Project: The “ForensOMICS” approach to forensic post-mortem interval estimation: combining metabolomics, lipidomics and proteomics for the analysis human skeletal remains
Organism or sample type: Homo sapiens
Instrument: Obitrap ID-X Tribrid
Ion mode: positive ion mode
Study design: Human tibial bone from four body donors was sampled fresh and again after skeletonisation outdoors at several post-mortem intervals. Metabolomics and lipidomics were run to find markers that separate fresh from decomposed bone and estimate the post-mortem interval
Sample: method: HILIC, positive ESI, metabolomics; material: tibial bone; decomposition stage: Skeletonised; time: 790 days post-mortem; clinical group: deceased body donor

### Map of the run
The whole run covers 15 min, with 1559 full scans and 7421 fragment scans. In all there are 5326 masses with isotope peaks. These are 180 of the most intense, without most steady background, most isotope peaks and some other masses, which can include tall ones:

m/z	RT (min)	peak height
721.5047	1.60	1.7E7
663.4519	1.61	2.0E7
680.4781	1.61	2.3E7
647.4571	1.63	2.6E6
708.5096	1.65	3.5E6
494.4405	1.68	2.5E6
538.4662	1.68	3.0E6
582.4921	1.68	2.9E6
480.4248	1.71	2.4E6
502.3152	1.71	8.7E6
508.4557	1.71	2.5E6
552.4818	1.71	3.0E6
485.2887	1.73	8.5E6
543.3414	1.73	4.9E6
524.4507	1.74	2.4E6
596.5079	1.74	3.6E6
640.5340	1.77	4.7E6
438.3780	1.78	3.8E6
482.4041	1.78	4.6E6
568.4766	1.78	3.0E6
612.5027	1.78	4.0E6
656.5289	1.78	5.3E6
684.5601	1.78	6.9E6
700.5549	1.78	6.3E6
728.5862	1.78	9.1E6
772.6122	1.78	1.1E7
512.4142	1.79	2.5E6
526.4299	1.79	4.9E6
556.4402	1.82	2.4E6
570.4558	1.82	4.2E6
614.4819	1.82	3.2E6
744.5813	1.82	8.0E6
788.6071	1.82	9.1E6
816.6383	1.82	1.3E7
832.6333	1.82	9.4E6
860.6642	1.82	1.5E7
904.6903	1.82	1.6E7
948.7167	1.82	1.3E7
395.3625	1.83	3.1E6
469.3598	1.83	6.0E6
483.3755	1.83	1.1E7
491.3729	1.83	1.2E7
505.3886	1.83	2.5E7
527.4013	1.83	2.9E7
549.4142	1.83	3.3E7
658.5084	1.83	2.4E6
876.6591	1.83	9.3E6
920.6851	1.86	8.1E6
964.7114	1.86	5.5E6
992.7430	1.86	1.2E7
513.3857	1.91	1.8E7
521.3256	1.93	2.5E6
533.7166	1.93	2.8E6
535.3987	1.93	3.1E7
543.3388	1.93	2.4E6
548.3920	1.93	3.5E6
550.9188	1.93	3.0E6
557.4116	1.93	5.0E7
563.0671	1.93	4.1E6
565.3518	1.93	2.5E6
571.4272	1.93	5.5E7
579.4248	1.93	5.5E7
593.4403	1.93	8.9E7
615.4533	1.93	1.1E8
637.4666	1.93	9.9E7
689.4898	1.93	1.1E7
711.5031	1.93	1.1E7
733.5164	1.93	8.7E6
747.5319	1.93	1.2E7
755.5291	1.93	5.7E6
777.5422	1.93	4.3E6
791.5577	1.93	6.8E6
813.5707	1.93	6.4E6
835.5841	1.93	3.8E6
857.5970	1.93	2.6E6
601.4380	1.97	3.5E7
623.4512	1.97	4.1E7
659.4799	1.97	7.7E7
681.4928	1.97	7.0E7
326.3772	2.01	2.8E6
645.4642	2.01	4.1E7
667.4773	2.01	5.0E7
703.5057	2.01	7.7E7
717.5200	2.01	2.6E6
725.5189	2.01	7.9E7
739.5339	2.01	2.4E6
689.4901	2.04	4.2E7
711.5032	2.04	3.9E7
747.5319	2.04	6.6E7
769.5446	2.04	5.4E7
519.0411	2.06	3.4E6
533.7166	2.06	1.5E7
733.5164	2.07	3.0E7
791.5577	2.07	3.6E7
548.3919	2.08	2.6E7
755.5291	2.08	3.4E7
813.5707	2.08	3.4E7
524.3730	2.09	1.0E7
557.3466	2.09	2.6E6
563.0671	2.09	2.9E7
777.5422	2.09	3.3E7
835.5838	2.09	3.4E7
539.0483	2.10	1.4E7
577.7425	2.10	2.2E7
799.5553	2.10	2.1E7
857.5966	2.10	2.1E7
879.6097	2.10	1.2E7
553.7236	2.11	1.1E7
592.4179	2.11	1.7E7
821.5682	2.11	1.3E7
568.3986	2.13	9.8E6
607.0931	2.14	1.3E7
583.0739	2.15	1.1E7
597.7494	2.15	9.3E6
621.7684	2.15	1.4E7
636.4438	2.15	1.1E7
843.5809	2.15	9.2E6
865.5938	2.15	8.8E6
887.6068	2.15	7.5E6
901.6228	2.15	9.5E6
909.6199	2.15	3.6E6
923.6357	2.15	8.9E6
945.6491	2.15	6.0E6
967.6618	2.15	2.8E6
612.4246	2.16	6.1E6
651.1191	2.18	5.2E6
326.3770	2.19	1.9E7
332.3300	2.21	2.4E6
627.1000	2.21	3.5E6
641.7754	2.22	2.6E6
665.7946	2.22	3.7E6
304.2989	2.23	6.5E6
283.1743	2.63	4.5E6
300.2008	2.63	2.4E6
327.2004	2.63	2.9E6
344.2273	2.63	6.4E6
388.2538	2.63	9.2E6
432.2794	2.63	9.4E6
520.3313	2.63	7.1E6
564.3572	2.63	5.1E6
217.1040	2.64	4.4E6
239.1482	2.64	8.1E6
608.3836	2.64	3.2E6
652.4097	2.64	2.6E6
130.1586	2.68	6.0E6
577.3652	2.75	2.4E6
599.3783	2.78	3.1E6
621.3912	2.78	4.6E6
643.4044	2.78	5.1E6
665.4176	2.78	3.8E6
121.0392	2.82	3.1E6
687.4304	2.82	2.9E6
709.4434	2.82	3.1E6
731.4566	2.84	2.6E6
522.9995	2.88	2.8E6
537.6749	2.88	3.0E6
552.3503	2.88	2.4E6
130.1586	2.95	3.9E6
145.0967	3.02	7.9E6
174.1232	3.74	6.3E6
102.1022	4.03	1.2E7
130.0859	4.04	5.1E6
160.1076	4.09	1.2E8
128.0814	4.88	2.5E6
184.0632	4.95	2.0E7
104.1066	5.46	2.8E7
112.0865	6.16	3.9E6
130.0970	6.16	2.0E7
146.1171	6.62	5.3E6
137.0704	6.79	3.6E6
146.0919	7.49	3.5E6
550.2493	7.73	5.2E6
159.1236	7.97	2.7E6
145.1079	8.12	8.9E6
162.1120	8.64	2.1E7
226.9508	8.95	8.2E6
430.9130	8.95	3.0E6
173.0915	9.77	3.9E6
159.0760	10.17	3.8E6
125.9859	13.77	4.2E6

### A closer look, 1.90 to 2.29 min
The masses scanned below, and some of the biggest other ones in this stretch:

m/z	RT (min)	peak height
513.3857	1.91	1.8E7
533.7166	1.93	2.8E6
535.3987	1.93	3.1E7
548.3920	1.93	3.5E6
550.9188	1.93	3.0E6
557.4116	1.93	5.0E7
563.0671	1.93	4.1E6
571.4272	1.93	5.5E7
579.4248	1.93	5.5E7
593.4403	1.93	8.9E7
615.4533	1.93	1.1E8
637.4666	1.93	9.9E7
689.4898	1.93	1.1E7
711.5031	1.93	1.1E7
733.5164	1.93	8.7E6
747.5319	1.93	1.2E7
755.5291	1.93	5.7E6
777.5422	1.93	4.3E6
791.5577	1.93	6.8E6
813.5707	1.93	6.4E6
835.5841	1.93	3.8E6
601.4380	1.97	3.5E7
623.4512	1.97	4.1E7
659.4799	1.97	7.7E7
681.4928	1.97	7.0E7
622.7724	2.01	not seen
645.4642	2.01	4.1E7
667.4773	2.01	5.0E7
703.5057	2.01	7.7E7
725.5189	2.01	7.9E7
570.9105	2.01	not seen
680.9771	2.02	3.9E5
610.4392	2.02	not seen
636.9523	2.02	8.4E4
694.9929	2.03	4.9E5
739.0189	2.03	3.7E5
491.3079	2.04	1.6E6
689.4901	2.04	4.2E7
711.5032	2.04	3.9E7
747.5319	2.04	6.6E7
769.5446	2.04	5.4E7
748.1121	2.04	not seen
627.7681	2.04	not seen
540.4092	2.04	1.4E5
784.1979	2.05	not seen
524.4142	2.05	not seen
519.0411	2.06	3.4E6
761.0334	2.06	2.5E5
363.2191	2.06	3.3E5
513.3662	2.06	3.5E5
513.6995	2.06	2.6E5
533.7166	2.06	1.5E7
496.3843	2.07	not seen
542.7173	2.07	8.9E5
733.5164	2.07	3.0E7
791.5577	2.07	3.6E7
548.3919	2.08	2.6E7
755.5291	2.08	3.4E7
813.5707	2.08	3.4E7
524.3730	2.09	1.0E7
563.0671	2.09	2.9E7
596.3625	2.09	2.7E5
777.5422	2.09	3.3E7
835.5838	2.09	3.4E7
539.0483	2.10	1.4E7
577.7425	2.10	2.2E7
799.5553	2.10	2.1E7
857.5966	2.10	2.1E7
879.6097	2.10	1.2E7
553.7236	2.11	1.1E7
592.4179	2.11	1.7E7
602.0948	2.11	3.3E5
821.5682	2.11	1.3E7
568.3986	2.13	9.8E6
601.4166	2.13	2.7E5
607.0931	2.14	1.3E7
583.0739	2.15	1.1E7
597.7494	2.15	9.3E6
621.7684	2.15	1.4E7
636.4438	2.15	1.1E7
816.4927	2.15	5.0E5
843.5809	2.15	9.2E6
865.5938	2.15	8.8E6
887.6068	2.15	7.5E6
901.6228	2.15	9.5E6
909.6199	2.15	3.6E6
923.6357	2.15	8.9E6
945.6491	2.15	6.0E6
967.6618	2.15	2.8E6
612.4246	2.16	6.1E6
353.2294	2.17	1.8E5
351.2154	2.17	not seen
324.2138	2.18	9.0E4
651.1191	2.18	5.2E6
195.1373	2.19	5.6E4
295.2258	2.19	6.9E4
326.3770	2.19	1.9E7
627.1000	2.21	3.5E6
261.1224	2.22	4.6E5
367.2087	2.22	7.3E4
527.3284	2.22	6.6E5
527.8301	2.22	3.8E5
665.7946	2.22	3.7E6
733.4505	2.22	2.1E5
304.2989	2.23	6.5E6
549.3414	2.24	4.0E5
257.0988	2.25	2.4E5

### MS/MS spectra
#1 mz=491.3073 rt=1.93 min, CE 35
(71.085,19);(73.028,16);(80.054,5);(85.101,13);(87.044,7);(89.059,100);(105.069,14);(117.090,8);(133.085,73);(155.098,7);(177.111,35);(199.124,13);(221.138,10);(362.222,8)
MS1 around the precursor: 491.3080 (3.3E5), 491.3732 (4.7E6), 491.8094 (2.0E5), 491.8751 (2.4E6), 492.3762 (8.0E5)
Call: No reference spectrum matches. No confident formula. The spectrum may be mixed.

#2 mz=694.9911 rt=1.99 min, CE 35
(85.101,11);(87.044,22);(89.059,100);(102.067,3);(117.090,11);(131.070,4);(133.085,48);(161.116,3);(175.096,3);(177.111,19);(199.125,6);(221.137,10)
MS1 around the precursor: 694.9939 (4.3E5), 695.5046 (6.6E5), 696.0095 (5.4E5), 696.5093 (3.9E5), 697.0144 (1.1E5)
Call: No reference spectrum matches. No confident formula. The spectrum may be mixed.

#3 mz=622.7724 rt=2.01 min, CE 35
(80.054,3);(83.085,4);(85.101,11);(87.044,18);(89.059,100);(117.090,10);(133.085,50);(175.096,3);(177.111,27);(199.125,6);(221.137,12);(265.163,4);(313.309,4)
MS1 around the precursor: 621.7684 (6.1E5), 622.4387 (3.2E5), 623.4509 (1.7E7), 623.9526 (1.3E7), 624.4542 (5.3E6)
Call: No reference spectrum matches. No confident formula.

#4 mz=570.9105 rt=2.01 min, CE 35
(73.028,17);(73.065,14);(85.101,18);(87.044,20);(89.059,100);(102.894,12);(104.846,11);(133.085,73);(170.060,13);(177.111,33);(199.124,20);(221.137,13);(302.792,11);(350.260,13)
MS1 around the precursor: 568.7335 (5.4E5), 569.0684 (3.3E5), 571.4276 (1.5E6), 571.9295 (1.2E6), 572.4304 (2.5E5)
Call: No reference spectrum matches. No confident formula.

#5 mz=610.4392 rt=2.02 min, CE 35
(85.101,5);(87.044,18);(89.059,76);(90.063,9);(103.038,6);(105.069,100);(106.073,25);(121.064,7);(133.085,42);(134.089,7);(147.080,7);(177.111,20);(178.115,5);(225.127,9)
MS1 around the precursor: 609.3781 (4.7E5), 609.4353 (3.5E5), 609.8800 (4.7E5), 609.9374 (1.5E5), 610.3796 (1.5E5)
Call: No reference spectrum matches. No confident formula.

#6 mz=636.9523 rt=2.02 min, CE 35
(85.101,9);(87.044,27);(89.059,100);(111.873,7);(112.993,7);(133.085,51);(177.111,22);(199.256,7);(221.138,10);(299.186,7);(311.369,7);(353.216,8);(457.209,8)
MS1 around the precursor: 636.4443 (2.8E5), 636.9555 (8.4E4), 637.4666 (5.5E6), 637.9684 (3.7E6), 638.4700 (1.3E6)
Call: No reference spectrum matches. No confident formula. The spectrum may be mixed.

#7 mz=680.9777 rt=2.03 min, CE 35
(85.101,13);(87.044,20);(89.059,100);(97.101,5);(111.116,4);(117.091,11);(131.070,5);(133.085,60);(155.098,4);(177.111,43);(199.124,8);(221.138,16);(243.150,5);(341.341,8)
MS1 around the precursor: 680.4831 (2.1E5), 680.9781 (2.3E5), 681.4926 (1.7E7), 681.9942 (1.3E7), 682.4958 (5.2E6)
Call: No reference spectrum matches. No confident formula. The spectrum may be mixed.

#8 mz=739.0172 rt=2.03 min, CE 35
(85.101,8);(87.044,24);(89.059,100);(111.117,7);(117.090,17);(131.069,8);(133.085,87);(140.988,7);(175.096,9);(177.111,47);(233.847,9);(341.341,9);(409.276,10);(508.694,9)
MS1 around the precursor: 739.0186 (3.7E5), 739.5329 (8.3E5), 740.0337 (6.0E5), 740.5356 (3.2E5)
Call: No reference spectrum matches. No confident formula. The spectrum may be mixed.

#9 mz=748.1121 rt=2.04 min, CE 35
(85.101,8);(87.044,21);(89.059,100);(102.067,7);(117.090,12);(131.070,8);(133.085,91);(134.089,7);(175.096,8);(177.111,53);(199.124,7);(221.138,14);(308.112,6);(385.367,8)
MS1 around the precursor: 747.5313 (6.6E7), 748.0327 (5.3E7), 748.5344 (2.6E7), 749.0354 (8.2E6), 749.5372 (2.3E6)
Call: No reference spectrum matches. Candidate ion formulas, none certain: C35H26NO18+, score 0.45.

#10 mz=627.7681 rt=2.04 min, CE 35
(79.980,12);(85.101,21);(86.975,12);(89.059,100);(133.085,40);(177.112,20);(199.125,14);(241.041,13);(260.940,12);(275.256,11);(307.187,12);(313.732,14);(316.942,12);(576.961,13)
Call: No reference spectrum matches. No confident formula.

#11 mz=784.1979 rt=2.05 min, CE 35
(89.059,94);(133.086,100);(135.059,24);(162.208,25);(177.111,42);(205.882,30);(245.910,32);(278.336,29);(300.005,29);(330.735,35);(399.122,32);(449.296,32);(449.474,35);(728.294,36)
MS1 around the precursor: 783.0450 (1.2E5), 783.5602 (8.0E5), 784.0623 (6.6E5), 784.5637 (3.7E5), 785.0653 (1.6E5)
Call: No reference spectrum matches. No confident formula.

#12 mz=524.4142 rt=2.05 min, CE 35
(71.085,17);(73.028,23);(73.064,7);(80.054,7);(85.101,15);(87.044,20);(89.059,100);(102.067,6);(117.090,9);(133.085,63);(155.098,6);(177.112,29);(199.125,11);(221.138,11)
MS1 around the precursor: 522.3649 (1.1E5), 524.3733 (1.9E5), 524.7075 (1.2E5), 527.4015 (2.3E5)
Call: C27H58NO8+; most likely C27H54O8 as [M+NH4]+. No structure assigned.
Fragment ions:
- 117.090: C6H13O2+
- 87.044: C4H7O2+
- 85.101: C6H13+
- 73.064: C4H9O+
- 73.028: C3H5O2+
- 71.085: C5H11+
Chance of each structure for C27H54O8 [M+NH4]+:
- 0.14 CCCCCCCCCCCCCCOCCOCCOCCOCCOCCOCCOC=O (in silico)
- 0.86 other

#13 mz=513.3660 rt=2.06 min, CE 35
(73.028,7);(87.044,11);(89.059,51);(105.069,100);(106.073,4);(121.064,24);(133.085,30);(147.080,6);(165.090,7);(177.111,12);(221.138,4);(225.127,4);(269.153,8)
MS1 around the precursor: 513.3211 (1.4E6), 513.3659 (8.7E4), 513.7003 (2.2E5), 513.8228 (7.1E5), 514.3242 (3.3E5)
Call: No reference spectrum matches. No confident formula. The spectrum may be mixed.

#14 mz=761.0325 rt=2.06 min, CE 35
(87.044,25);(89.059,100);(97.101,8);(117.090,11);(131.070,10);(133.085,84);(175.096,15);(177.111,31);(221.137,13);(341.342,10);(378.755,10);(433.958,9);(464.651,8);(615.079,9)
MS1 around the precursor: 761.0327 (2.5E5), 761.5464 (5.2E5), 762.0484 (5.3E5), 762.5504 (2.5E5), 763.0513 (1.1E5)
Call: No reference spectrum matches. No confident formula. The spectrum may be mixed.

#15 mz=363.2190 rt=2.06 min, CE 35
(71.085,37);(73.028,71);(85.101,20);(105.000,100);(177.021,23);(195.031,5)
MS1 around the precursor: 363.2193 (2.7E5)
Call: Tentative composition C18H35O5S+.
Fragment ions:
- 195.031: C6H11O5S+
- 177.021: C6H9O4S+
- 105.000: C3H5O2S+
- 85.101: C6H13+
- 73.028: C3H5O2+
- 71.085: C5H11+
Chance of each structure for C18H34O5S [M+H]+:
- 0.17 CCCCCCCCCCCCOC(=O)CCS(=O)CCC(=O)O (in silico)
- 0.83 other

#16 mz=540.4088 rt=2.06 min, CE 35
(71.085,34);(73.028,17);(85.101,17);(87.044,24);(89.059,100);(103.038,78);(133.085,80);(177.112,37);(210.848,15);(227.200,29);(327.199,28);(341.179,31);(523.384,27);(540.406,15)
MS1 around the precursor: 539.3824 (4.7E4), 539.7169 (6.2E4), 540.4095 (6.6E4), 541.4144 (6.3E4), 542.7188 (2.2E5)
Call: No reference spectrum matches. No confident formula.

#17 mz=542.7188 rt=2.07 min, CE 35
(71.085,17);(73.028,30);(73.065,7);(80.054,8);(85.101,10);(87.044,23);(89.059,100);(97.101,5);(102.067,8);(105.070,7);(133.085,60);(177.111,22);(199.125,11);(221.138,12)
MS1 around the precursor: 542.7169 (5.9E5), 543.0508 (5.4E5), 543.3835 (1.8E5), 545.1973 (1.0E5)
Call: Reads as multiply charged ion. Another ion of the same compound would help confirm this.

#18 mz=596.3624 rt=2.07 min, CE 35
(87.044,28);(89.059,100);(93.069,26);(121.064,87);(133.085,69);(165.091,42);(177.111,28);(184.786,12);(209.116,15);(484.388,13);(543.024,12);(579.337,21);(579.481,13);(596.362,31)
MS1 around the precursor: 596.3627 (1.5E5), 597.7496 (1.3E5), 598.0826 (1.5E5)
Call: [M+NH4]+ of C28H50O12, probably OCCOCCOCCOCCOCCOCCOCCOCCOCCOCCOCCOc1ccccc1.
Fragment ions:
- 596.362: precursor
- 209.116: C12H17O3+ (piece *CCOCCOCCOc1ccccc1)
- 177.111: C8H17O4+ (piece *CCOCCOCCOCCO)
- 165.091: C10H13O2+ (piece *CCOCCOc1ccccc1)
- 133.085: C6H13O3+ (piece *CCOCCOCCO)
- 121.064: C8H9O+ (piece *CCOc1ccccc1)
- 93.069: C7H9+
- 89.059: C4H9O2+ (piece *CCOCCO)
- 87.044: C4H7O2+
Chance of each structure for C28H50O12 [M+NH4]+:
- 0.74 OCCOCCOCCOCCOCCOCCOCCOCCOCCOCCOCCOc1ccccc1
- 0.26 other

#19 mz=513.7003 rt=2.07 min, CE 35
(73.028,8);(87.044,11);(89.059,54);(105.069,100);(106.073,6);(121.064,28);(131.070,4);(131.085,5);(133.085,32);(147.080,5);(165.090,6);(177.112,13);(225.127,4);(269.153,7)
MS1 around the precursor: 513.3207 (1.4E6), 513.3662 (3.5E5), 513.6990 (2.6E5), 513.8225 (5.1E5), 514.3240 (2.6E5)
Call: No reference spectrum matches. No confident formula. The spectrum may be mixed.

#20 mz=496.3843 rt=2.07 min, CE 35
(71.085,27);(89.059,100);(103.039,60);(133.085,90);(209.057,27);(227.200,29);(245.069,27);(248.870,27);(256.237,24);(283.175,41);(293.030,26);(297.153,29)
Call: Tentative composition C25H54NO8+. A better scan would help confirm this.
Fragment ions:
- 297.153: C12H25O8+
- 283.175: C12H27O7+
- 227.200: C14H27O2+
- 133.085: C6H13O3+
- 103.039: C4H7O3+
- 89.059: C4H9O2+
- 71.085: C5H11+
Chance of each structure for C25H50O8 [M+NH4]+:
- 0.11 CCCCCCCCCCCCCOCCOCCOCCOCCOCCOCC(=O)O
- 0.04 CCCCCCCCCCCCOCCOCCOCCOCCOCCOCCC(=O)O
- 0.04 CCCCCCCCCCOCCOCCOCCOCCOCCOCCC(=O)OCC
- 0.03 CCCCCCCOCCOCCOCCOCCOCCOCCOC(=O)CCCCC
- 0.03 CCCCCCCCCCOCCOCCOCCOCCOCCOCCOCC(C)=O
- 0.75 other

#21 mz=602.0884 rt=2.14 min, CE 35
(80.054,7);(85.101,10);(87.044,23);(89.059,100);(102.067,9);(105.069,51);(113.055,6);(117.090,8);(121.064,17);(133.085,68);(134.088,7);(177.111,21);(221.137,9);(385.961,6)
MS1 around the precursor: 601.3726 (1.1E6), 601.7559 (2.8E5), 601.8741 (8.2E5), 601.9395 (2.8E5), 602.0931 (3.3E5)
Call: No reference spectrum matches. Candidate ion formulas, none certain: C28H21NNaO13+, score 0.16; C23H25NO16P+, score 0.14. The spectrum may be mixed.

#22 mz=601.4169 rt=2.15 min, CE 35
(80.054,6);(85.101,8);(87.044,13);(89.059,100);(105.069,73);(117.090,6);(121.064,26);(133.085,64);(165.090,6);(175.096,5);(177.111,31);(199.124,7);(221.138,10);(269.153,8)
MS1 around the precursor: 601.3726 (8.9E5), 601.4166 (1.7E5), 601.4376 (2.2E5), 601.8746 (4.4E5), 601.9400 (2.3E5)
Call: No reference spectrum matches. No confident formula. The spectrum may be mixed.

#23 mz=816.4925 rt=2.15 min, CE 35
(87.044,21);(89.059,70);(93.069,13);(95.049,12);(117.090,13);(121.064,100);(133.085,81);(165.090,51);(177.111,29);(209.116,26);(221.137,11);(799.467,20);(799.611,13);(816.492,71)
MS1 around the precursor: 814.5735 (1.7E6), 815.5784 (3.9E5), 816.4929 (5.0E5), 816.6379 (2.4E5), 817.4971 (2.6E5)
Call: C38H74NO17+; most likely C38H70O17 as [M+NH4]+. No structure assigned.
Fragment ions:
- 816.492: precursor
- 799.467: C38H71O17+ (loss of NH3)
- 221.137: C10H21O5+
- 209.116: C12H17O3+
- 177.111: C8H17O4+
- 165.090: C10H13O2+
- 133.085: C6H13O3+
- 121.064: C8H9O+
- 117.090: C6H13O2+
- 95.049: C6H7O+
- 93.069: C7H9+
- 89.059: C4H9O2+
- 87.044: C4H7O2+
Chance of each structure for C38H70O17 [M+NH4]+:
- 0.21 OCCOCCOCCOCCOCCOCCOCCOCCOCCOCCOCCOCCOCCOCCOCCOCCOc1ccccc1 (in silico)
- 0.79 other

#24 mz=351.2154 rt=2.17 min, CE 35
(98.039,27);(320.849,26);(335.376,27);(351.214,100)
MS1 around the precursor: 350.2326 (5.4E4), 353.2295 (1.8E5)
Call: Tentative composition C20H31O5+.

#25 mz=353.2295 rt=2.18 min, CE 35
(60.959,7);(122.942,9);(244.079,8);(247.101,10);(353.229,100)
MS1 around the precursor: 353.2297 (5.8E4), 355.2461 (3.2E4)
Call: Tentative composition C18H34NaO5+. A better scan would help confirm this.

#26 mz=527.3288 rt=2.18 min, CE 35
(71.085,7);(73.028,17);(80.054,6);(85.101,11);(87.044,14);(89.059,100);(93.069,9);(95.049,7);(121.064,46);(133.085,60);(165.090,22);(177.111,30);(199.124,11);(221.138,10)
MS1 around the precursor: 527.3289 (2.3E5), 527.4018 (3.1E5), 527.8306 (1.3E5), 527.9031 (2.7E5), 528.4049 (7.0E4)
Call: Reads as multiply charged ion. Another ion of the same compound would help confirm this. The spectrum may be mixed.

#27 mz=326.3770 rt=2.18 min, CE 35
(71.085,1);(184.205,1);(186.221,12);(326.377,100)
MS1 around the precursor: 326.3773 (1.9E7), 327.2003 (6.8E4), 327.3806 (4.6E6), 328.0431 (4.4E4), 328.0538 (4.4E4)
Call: [M]+ of C22H48N; probably Didecyl-dimethylammonium, CCCCCCCCCC[N+](C)(C)CCCCCCCCCC or a near isomer.
Fragment ions:
- 326.377: precursor
- 186.221: C12H28N+
- 184.205: C12H26N+
- 71.085: C5H11+

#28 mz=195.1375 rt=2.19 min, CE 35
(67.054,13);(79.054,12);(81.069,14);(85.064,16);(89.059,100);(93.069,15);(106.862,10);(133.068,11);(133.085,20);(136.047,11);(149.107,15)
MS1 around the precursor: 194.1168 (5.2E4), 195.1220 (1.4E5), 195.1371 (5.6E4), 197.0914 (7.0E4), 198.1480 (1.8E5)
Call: C12H19O2+; most likely C12H18O2 as [M+H]+. No structure assigned. The spectrum may be mixed.
Fragment ions:
- 93.069: C7H9+
- 85.064: C5H9O+
- 81.069: C6H9+
- 79.054: C6H7+
- 67.054: C5H7+

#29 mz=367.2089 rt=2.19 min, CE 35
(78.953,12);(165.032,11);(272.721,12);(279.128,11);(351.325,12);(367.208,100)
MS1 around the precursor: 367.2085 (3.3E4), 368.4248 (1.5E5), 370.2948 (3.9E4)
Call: Tentative composition C20H31O6+. A better scan would help confirm this.

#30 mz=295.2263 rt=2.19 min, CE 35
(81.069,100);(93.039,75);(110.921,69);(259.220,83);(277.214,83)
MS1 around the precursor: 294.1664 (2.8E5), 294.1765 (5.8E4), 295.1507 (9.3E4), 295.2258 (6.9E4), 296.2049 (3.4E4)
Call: Tentative composition C18H31O3+. The spectrum may be mixed.

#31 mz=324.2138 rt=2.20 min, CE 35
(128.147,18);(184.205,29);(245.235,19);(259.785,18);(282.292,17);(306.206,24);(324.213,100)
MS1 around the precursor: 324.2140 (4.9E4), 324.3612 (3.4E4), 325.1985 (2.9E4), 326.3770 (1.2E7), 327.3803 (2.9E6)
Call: Tentative composition C16H31NNaO4+. A better scan would help confirm this. The spectrum may be mixed.

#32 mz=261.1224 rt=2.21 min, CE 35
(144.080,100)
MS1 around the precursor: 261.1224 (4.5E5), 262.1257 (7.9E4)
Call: Tentatively O=C(O)CCC(=O)NCCc1c[nH]c2ccccc12 (C14H16N2O3, [M+H]+). Likely class: Indoles and derivatives.
Fragment ions:
- 144.080: C10H10N+
Chance of each structure for C14H16N2O3 [M+H]+:
- 0.59 O=C(O)CCC(=O)NCCc1c[nH]c2ccccc12
- 0.41 other

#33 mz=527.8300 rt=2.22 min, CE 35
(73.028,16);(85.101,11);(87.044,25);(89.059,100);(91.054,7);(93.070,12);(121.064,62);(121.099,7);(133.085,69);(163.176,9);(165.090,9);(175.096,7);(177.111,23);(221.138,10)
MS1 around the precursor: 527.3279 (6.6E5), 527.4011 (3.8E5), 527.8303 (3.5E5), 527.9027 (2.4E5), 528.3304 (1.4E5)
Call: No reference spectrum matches. No confident formula. The spectrum may be mixed.

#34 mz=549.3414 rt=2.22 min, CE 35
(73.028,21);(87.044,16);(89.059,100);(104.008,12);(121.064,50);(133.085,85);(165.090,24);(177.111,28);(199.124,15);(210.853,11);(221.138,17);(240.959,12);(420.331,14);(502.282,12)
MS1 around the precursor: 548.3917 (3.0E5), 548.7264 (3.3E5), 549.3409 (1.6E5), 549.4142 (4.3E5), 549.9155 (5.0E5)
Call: Reads as multiply charged ion. Another ion of the same compound would help confirm this. The spectrum may be mixed.

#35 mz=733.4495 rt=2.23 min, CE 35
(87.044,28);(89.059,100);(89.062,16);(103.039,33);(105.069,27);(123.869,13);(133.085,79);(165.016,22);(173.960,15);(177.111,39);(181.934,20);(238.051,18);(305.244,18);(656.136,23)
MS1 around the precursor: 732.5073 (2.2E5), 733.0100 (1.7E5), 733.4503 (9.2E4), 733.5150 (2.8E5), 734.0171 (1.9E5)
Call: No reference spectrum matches. No confident formula. The spectrum may be mixed.

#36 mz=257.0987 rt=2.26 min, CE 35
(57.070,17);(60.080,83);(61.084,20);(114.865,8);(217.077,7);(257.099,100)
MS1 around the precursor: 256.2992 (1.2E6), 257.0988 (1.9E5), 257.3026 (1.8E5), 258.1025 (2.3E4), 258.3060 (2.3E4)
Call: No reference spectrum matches. No confident formula.

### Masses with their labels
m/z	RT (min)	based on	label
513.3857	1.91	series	likely a PEG-type polymer or detergent, one of a series 44.026 Da apart in neutral mass
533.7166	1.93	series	likely a PEG-type polymer or detergent, one of a series 44.026 Da apart in neutral mass
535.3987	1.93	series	likely a PEG-type polymer or detergent, one of a series 44.026 Da apart in neutral mass
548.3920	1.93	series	likely a PEG-type polymer or detergent, one of a series 44.026 Da apart in neutral mass
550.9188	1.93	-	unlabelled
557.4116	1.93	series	likely a PEG-type polymer or detergent, one of a series 44.026 Da apart in neutral mass
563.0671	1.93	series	likely a PEG-type polymer or detergent, one of a series 44.026 Da apart in neutral mass
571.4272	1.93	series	likely a PEG-type polymer or detergent, one of a series 44.026 Da apart in neutral mass
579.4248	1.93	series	likely a PEG-type polymer or detergent, one of a series 44.026 Da apart in neutral mass
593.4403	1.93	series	likely a PEG-type polymer or detergent, one of a series 44.026 Da apart in neutral mass
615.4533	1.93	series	likely a PEG-type polymer or detergent, one of a series 44.026 Da apart in neutral mass
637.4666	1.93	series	likely a PEG-type polymer or detergent, one of a series 44.026 Da apart in neutral mass
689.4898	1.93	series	likely a PEG-type polymer or detergent, one of a series 44.026 Da apart in neutral mass
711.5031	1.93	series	likely a PEG-type polymer or detergent, one of a series 44.026 Da apart in neutral mass
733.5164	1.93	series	likely a PEG-type polymer or detergent, one of a series 44.026 Da apart in neutral mass
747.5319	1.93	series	likely a PEG-type polymer or detergent, one of a series 44.026 Da apart in neutral mass
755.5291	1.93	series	likely a PEG-type polymer or detergent, one of a series 44.026 Da apart in neutral mass
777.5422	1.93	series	likely a PEG-type polymer or detergent, one of a series 44.026 Da apart in neutral mass
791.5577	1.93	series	likely a PEG-type polymer or detergent, one of a series 44.026 Da apart in neutral mass
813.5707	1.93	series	likely a PEG-type polymer or detergent, one of a series 44.026 Da apart in neutral mass
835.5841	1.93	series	likely a PEG-type polymer or detergent, one of a series 44.026 Da apart in neutral mass
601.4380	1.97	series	likely a PEG-type polymer or detergent, one of a series 44.026 Da apart in neutral mass
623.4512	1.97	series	likely a PEG-type polymer or detergent, one of a series 44.026 Da apart in neutral mass
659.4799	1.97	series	likely a PEG-type polymer or detergent, one of a series 44.026 Da apart in neutral mass
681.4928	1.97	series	likely a PEG-type polymer or detergent, one of a series 44.026 Da apart in neutral mass
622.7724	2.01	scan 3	unlabelled
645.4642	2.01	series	likely a PEG-type polymer or detergent, one of a series 44.026 Da apart in neutral mass
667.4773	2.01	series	likely a PEG-type polymer or detergent, one of a series 44.026 Da apart in neutral mass
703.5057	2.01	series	likely a PEG-type polymer or detergent, one of a series 44.026 Da apart in neutral mass
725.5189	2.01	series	likely a PEG-type polymer or detergent, one of a series 44.026 Da apart in neutral mass
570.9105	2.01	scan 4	unlabelled
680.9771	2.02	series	likely a PEG-type polymer or detergent, one of a series 44.026 Da apart in neutral mass
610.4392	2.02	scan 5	unlabelled
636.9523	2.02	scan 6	unlabelled
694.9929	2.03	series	likely a PEG-type polymer or detergent, one of a series 44.026 Da apart in neutral mass
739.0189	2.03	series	likely a PEG-type polymer or detergent, one of a series 44.026 Da apart in neutral mass
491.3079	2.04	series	likely a PEG-type polymer or detergent, one of a series 44.026 Da apart in neutral mass
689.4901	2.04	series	likely a PEG-type polymer or detergent, one of a series 44.026 Da apart in neutral mass
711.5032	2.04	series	likely a PEG-type polymer or detergent, one of a series 44.026 Da apart in neutral mass
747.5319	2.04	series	likely a PEG-type polymer or detergent, one of a series 44.026 Da apart in neutral mass
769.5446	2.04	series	likely a PEG-type polymer or detergent, one of a series 44.026 Da apart in neutral mass
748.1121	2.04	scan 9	unlabelled
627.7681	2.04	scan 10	unlabelled
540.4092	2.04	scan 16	unlabelled
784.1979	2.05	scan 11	unlabelled
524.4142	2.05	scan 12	probably C27H54O8 [M+NH4]+ (not in the survey scan, so doubtful)
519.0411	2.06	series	likely a PEG-type polymer or detergent, one of a series 44.026 Da apart in neutral mass
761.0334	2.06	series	likely a PEG-type polymer or detergent, one of a series 44.026 Da apart in neutral mass
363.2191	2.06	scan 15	tentatively C18H35O5S+
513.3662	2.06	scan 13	unlabelled
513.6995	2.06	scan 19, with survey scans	probably an isotope peak of 513.3662
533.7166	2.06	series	likely a PEG-type polymer or detergent, one of a series 44.026 Da apart in neutral mass
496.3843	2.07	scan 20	tentatively C25H54NO8+ (not in the survey scan, so doubtful)
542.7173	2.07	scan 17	probably a multiply charged ion
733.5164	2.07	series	likely a PEG-type polymer or detergent, one of a series 44.026 Da apart in neutral mass
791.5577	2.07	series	likely a PEG-type polymer or detergent, one of a series 44.026 Da apart in neutral mass
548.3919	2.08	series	likely a PEG-type polymer or detergent, one of a series 44.026 Da apart in neutral mass
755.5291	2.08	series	likely a PEG-type polymer or detergent, one of a series 44.026 Da apart in neutral mass
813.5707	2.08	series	likely a PEG-type polymer or detergent, one of a series 44.026 Da apart in neutral mass
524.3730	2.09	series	likely a PEG-type polymer or detergent, one of a series 44.026 Da apart in neutral mass
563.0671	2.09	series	likely a PEG-type polymer or detergent, one of a series 44.026 Da apart in neutral mass
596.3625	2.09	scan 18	likely OCCOCCOCCOCCOCCOCCOCCOCCOCCOCCOCCOc1ccccc1, C28H50O12 [M+NH4]+, usually a lab contaminant
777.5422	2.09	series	likely a PEG-type polymer or detergent, one of a series 44.026 Da apart in neutral mass
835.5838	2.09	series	likely a PEG-type polymer or detergent, one of a series 44.026 Da apart in neutral mass
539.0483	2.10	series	likely a PEG-type polymer or detergent, one of a series 44.026 Da apart in neutral mass
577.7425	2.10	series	likely a PEG-type polymer or detergent, one of a series 44.026 Da apart in neutral mass
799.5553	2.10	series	likely a PEG-type polymer or detergent, one of a series 44.026 Da apart in neutral mass
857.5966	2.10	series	likely a PEG-type polymer or detergent, one of a series 44.026 Da apart in neutral mass
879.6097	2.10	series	likely a PEG-type polymer or detergent, one of a series 44.026 Da apart in neutral mass
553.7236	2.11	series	likely a PEG-type polymer or detergent, one of a series 44.026 Da apart in neutral mass
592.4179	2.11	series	likely a PEG-type polymer or detergent, one of a series 44.026 Da apart in neutral mass
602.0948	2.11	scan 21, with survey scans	probably an isotope peak of 601.7607
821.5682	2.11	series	likely a PEG-type polymer or detergent, one of a series 44.026 Da apart in neutral mass
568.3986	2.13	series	likely a PEG-type polymer or detergent, one of a series 44.026 Da apart in neutral mass
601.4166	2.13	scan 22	unlabelled
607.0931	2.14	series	likely a PEG-type polymer or detergent, one of a series 44.026 Da apart in neutral mass
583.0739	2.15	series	likely a PEG-type polymer or detergent, one of a series 44.026 Da apart in neutral mass
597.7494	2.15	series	likely a PEG-type polymer or detergent, one of a series 44.026 Da apart in neutral mass
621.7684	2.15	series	likely a PEG-type polymer or detergent, one of a series 44.026 Da apart in neutral mass
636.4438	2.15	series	likely a PEG-type polymer or detergent, one of a series 44.026 Da apart in neutral mass
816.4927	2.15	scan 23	probably C38H70O17 [M+NH4]+, in a PEG-type series, so probably a contaminant
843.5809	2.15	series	likely a PEG-type polymer or detergent, one of a series 44.026 Da apart in neutral mass
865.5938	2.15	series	likely a PEG-type polymer or detergent, one of a series 44.026 Da apart in neutral mass
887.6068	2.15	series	likely a PEG-type polymer or detergent, one of a series 44.026 Da apart in neutral mass
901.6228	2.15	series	likely a PEG-type polymer or detergent, one of a series 44.026 Da apart in neutral mass
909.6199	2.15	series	likely a PEG-type polymer or detergent, one of a series 44.026 Da apart in neutral mass
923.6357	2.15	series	likely a PEG-type polymer or detergent, one of a series 44.026 Da apart in neutral mass
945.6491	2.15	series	likely a PEG-type polymer or detergent, one of a series 44.026 Da apart in neutral mass
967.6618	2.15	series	likely a PEG-type polymer or detergent, one of a series 44.026 Da apart in neutral mass
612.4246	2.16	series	likely a PEG-type polymer or detergent, one of a series 44.026 Da apart in neutral mass
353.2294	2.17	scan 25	tentatively C18H34NaO5+
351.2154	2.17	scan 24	tentatively C20H31O5+ (not in the survey scan, so doubtful)
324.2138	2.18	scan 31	tentatively C16H31NNaO4+ (the spectrum may be mixed)
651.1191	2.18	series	likely a PEG-type polymer or detergent, one of a series 44.026 Da apart in neutral mass
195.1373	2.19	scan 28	probably C12H18O2 [M+H]+ (the spectrum may be mixed)
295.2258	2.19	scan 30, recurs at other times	tentatively C18H31O3+ (the spectrum may be mixed) (perhaps background, or a peak's tail)
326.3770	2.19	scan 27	likely Didecyl-dimethylammonium or an isomer, C22H48N [M]+, usually a lab contaminant
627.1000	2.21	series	likely a PEG-type polymer or detergent, one of a series 44.026 Da apart in neutral mass
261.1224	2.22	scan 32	tentatively O=C(O)CCC(=O)NCCc1c[nH]c2ccccc12, C14H16N2O3 [M+H]+
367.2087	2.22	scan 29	tentatively C20H31O6+
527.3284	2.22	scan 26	probably a multiply charged ion, in a PEG-type series, so probably a contaminant
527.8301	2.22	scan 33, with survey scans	probably an isotope peak of 527.3284
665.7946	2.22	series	likely a PEG-type polymer or detergent, one of a series 44.026 Da apart in neutral mass
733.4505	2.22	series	likely a PEG-type polymer or detergent, one of a series 44.026 Da apart in neutral mass
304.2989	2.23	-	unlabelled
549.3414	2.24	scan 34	probably a multiply charged ion, in a PEG-type series, so probably a contaminant
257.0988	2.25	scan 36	unlabelled